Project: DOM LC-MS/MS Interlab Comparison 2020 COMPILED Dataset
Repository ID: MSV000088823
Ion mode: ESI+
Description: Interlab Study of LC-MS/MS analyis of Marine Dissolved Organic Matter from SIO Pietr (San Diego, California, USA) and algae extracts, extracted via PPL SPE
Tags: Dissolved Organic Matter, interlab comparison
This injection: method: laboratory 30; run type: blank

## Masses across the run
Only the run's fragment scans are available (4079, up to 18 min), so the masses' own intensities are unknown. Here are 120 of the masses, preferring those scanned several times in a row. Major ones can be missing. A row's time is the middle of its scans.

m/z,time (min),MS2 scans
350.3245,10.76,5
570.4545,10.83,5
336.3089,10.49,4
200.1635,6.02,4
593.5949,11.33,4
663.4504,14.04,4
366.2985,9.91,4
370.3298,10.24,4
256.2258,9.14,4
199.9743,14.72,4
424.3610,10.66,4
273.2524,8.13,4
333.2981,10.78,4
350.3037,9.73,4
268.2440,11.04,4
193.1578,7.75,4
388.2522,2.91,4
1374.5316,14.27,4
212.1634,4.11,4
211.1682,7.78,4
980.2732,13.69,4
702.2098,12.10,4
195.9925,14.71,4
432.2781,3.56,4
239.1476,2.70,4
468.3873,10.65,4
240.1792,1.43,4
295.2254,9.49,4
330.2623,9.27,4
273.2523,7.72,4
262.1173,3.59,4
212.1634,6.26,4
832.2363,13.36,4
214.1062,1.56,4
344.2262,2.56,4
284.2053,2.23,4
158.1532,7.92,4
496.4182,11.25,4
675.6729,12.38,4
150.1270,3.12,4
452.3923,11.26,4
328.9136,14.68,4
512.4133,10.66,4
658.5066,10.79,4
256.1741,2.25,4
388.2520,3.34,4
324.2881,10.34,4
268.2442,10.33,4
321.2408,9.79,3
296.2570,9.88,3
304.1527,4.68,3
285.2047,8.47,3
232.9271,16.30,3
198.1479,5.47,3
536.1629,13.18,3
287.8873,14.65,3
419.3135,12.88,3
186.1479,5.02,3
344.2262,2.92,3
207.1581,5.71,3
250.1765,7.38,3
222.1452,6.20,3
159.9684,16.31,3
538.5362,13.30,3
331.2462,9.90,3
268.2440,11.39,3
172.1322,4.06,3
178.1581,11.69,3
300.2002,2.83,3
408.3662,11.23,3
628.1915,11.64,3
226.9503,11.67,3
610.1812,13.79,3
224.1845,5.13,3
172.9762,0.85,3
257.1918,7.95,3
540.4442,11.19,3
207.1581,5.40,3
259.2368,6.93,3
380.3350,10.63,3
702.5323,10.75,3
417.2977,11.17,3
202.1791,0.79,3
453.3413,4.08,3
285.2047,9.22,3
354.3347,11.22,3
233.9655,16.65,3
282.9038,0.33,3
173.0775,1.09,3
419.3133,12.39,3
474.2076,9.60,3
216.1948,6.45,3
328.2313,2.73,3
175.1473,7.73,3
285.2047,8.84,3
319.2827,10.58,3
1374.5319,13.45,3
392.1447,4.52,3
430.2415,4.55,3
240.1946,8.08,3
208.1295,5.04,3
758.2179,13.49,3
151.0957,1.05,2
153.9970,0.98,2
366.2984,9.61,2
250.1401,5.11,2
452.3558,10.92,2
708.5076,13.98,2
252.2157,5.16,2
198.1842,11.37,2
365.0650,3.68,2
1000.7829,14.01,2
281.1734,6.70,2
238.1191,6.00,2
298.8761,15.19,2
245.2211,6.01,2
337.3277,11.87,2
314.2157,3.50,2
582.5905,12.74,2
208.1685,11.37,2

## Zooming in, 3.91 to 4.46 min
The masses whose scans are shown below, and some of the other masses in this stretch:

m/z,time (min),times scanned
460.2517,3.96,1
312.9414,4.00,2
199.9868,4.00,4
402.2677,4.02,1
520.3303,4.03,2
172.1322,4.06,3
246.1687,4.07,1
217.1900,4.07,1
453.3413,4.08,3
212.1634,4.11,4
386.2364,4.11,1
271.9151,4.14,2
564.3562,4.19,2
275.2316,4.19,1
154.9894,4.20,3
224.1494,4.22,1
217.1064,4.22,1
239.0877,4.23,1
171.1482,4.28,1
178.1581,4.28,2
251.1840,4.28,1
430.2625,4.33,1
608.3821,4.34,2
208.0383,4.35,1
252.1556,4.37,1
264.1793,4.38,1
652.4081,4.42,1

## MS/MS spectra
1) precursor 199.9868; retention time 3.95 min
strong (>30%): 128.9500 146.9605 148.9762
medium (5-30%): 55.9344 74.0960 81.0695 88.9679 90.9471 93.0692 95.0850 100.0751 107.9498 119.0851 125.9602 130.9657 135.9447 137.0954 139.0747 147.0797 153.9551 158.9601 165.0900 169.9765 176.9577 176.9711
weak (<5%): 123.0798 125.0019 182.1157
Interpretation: Reads as inorganic or metal-containing ion. (p = 0.80)

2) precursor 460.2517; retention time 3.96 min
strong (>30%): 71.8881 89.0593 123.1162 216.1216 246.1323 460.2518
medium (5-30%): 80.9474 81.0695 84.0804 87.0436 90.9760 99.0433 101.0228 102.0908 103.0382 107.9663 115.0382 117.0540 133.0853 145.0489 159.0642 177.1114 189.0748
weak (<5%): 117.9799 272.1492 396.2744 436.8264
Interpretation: Fragments: 246.1323 C11H20NO5+, 216.1216 C10H18NO4+, 123.1162 C9H15+, 89.0593 C4H9O2+. Ion C22H38NO9+, likely [M+H]+ of C22H37NO9; structure open. (p = 0.81).
Structure candidates for C22H37NO9 [M+H]+, most likely first:
  COC(=O)CCC(=O)OC1CC(C)(C)N(CCOC(=O)CCC(=O)OCCO)C(C)(C)C1 (in silico) (0.20)
  other (0.80)

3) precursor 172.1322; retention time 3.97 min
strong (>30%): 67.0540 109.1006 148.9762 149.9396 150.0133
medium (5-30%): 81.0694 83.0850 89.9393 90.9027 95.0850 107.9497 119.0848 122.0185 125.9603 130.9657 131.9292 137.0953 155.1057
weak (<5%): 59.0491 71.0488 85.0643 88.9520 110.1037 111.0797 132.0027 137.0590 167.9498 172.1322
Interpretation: Peaks explained: 155.1057 C9H15O2+, 137.0953 C9H13O+, 119.0848 C9H11+, 109.1006 C8H13+, 95.0850 C7H11+, 67.0540 C5H7+. Ion C9H18NO2+, likely [M+NH4]+ of C9H14O2; structure open.

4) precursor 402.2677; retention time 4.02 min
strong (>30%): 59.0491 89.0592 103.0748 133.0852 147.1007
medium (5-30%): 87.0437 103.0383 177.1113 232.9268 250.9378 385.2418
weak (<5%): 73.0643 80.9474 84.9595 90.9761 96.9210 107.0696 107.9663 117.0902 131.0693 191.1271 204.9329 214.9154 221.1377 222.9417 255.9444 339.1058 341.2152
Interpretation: Mass differences fit NH3 to 385.2418. Fragment formulas: 385.2418 C17H37O9+, 147.1007 C7H15O3+, 133.0852 C6H13O3+, 103.0748 C5H11O2+, 89.0592 C4H9O2+, 59.0491 C3H7O+. Likely COCCOCCOCCOCCOCCOCCOCCOCCO (C17H36O9, [M+NH4]+). (p = 0.74).
Structure candidates for C17H36O9 [M+NH4]+, most likely first:
  COCCOCCOCCOCCOCCOCCOCCOCCO (0.74)
  other (0.26)

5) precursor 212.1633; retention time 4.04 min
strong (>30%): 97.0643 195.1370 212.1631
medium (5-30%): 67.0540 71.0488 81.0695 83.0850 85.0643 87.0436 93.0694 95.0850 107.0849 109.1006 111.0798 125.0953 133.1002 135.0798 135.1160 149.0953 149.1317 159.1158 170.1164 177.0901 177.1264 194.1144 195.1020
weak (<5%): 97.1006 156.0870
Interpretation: Assigned ions: 195.1370 C12H19O2+, 97.0643 C6H9O+. Composition C12H22NO2+; not identified further. (p = 0.99)

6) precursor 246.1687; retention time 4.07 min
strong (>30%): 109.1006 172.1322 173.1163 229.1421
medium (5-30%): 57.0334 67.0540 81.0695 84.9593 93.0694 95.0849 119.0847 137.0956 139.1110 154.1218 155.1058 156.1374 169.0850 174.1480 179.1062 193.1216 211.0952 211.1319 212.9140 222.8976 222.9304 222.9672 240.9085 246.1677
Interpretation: Fragments: 229.1421 C12H21O4+, 173.1163 C9H17O3+, 172.1322 C9H18NO2+, 109.1006 C8H13+. Composition C12H24NO4+; not identified further. (p = 1.00)

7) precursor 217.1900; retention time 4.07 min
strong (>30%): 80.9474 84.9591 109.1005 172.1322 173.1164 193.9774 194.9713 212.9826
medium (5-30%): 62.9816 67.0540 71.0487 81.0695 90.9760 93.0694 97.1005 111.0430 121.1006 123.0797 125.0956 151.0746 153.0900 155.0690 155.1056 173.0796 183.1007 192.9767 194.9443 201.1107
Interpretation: Mass differences fit C2H7N to 172.1322. Ion formula probably C11H25N2O2+. A better scan would help confirm this.

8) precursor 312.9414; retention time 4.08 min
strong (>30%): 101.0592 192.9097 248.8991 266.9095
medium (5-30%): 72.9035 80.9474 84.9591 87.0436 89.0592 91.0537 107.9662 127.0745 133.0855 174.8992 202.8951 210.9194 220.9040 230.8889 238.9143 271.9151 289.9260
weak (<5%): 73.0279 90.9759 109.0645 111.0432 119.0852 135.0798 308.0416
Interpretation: Reads as inorganic or metal-containing ion. (p = 0.80)

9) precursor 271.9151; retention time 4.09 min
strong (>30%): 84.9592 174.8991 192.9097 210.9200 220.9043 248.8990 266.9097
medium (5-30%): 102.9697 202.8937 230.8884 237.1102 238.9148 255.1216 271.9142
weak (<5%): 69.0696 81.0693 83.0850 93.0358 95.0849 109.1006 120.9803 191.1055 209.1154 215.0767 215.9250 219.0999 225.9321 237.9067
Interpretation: Reads as inorganic or metal-containing ion. (p = 0.80)

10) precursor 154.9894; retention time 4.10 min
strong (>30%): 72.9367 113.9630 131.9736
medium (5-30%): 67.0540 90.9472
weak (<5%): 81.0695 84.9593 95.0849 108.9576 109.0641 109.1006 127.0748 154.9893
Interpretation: Reads as inorganic or metal-containing ion. (p = 0.80)

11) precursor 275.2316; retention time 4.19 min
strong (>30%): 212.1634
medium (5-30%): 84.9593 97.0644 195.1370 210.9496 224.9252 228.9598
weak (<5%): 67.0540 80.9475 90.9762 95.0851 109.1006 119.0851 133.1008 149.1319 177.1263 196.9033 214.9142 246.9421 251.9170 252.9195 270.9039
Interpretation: Peaks explained: 212.1634 C12H22NO2+, 97.0644 C6H9O+. Ion formula probably C14H31N2O3+. (p = 0.51)

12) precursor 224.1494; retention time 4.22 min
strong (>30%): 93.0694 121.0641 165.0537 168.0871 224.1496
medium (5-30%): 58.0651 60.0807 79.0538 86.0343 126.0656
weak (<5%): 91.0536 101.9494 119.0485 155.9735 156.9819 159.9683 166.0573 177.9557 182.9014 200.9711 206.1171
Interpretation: Mass differences fit C4H8 to 168.0871. Ion C10H18N5O+, likely [M+H]+ of C10H17N5O; structure open. A better scan would help confirm this. (p = 0.93).
Structure candidates for C10H17N5O [M+H]+, most likely first:
  CC(C)(C)Nc1nc(NC2CC2)nc(=O)[nH]1 (0.44)
  C=CCOc1nc(N)nc(NC(C)(C)C)n1 (in silico) (0.04)
  other (0.52)

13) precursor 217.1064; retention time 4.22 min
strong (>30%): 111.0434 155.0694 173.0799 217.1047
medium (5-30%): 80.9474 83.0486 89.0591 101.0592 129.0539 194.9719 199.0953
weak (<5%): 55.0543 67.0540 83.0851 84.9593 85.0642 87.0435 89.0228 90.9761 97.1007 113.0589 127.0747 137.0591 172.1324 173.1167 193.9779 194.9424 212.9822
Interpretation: Mass differences fit H2O to 199.0953. Assigned ions: 173.0799 C8H13O4+, 155.0694 C8H11O3+, 111.0434 C6H7O2+. Tentatively Lactone G (AA-DEG), O=C1CCCCC(=O)OCCOCCO1 or a related isomer (C10H16O5, [M+H]+). (p = 0.61).
Structure candidates for C10H16O5 [M+H]+, most likely first:
  Lactone G (AA-DEG), O=C1CCCCC(=O)OCCOCCO1 (0.41)
  other (0.59)

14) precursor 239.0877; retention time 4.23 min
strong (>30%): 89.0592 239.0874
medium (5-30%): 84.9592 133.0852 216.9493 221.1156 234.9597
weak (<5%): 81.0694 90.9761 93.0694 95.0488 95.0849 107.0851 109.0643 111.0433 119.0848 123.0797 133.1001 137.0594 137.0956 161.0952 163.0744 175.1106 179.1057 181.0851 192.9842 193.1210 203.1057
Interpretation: Elutes with scan 13, and together they fit one molecule, C10H16O5, as [M+H]+ there and [M+Na]+ here. Tentatively Lactone G (AA-DEG), O=C1CCCCC(=O)OCCOCCO1 (C10H16O5, [M+Na]+). This ion alone may not settle the call. (p = 0.58)

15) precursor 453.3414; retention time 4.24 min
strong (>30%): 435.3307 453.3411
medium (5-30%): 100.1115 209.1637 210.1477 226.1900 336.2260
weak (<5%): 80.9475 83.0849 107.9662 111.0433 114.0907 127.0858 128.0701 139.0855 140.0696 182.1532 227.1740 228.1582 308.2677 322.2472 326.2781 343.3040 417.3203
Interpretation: Fragments: 435.3307 C24H43N4O3+, 209.1637 C12H21N2O+, 100.1115 C6H14N+. Composition C24H45N4O4+; not identified further. (p = 1.00) Class: Lactams.

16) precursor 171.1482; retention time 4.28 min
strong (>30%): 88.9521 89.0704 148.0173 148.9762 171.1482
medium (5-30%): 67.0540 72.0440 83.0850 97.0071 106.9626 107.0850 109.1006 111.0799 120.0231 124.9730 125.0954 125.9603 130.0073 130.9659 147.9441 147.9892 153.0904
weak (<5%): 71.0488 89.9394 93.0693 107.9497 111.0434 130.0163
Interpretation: Assigned product ions: 109.1006 C8H13+, 89.0704 C3H9N2O+, 72.0440 C3H6NO+. Ion C9H19N2O+, likely [M+H]+ of C9H18N2O; structure open. Some main peaks are unassigned, so the spectrum may be mixed.

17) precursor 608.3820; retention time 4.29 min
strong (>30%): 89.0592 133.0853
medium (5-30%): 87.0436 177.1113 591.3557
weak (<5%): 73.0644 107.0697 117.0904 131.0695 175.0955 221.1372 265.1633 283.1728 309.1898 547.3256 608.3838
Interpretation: Assigned ions: 591.3557 C26H55O14+, 221.1372 C10H21O5+, 177.1113 C8H17O4+, 133.0853 C6H13O3+, 89.0592 C4H9O2+, 87.0436 C4H7O2+. Level 3: C26H54O14 | [M+NH4]+ | HO-PEG13-OH or isomer | OCCOCCOCCOCCOCCOCCOCCOCCOCCOCCOCCOCCOCCO

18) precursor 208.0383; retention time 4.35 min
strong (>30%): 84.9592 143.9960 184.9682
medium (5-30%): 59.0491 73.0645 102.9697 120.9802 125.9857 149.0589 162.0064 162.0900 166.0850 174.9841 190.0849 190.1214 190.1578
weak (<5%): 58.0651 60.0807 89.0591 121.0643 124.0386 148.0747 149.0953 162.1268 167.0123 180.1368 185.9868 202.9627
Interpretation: Probably not a sample metabolite as such: calcium adduct ion, CaC7H10N3O2+. (p = 0.66)

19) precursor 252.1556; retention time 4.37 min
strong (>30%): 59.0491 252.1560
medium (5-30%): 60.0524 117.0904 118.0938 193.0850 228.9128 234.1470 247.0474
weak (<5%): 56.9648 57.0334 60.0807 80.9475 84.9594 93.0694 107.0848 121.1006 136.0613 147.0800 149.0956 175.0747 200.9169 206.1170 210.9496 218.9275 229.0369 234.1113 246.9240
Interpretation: Ion formula probably C12H23NNaO3+. This ion alone may not settle the call.

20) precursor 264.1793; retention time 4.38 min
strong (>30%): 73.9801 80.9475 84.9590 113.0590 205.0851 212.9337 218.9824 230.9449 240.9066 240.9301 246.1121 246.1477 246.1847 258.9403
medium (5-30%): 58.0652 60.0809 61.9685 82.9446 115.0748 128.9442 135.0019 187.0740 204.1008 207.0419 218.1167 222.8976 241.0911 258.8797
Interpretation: Ion formula probably C12H26NO5+. This ion alone may not settle the call.

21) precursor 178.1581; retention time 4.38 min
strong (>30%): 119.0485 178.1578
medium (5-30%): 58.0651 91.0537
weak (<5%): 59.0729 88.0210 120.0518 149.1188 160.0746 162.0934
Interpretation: Fragment formulas: 91.0537 C7H7+, 58.0651 C3H8N+. Ion formula probably C12H20N+.

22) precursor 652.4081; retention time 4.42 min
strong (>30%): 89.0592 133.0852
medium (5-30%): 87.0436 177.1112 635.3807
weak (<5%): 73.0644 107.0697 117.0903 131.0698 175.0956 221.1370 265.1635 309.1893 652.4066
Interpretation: Assigned ions: 221.1370 C10H21O5+, 177.1112 C8H17O4+, 133.0852 C6H13O3+, 131.0698 C6H11O3+, 89.0592 C4H9O2+, 87.0436 C4H7O2+. Formula C28H58O15, ion [M+NH4]+. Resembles HO-PEG14-OH (OCCOCCOCCOCCOCCOCCOCCOCCOCCOCCOCCOCCOCCOCCO) but not peak for peak; possibly an isomer.

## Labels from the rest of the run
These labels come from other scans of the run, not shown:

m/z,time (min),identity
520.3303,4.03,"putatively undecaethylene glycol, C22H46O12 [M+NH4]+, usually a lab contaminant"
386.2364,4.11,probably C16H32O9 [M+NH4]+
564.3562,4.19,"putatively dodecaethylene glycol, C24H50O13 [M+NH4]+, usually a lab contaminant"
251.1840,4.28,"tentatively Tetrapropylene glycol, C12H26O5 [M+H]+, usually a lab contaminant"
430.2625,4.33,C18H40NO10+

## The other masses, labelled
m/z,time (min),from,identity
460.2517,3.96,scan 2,probably C22H37NO9 [M+H]+
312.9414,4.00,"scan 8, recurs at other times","probably an inorganic or metal-containing ion (perhaps background, or a peak's tail)"
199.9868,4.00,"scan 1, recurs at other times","probably an inorganic or metal-containing ion (perhaps background, or a peak's tail)"
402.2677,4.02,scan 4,"likely COCCOCCOCCOCCOCCOCCOCCOCCO, C17H36O9 [M+NH4]+, usually a lab contaminant"
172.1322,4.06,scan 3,probably C9H14O2 [M+NH4]+
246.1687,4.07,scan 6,C12H24NO4+
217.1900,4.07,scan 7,tentatively C11H25N2O2+
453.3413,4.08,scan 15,C24H45N4O4+
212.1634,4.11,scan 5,C12H22NO2+
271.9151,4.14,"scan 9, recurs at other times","probably an inorganic or metal-containing ion (perhaps background, or a peak's tail)"
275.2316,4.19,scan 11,tentatively C14H31N2O3+
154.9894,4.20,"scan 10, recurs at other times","probably an inorganic or metal-containing ion (perhaps background, or a peak's tail)"
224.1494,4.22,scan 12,probably C10H17N5O [M+H]+
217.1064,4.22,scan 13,"tentatively Lactone G (AA-DEG) or an isomer, C10H16O5 [M+H]+, usually a lab contaminant"
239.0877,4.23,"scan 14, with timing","probably [M+Na]+ of the molecule that gives 217.1064 (tentatively Lactone G (AA-DEG) or an isomer), usually a lab contaminant"
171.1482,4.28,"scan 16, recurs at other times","probably C9H18N2O [M+H]+ (the spectrum may be mixed) (perhaps background, or a peak's tail)"
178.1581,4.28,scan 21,tentatively C12H20N+
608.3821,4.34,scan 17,"tentatively HO-PEG13-OH or an isomer, C26H54O14 [M+NH4]+, usually a lab contaminant"
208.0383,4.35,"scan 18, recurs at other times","probably a calcium adduct ion (perhaps background, or a peak's tail)"
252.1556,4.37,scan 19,tentatively C12H23NNaO3+
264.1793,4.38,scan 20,tentatively C12H26NO5+
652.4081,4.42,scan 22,"tentatively HO-PEG14-OH or an isomer, C28H58O15 [M+NH4]+, usually a lab contaminant"

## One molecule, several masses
- At 4.22 min, 2 masses probably come from one molecule, tentatively Lactone G (AA-DEG) or an isomer (C10H16O5), usually a lab contaminant: 217.1064 [M+H]+ and 239.0877 [M+Na]+.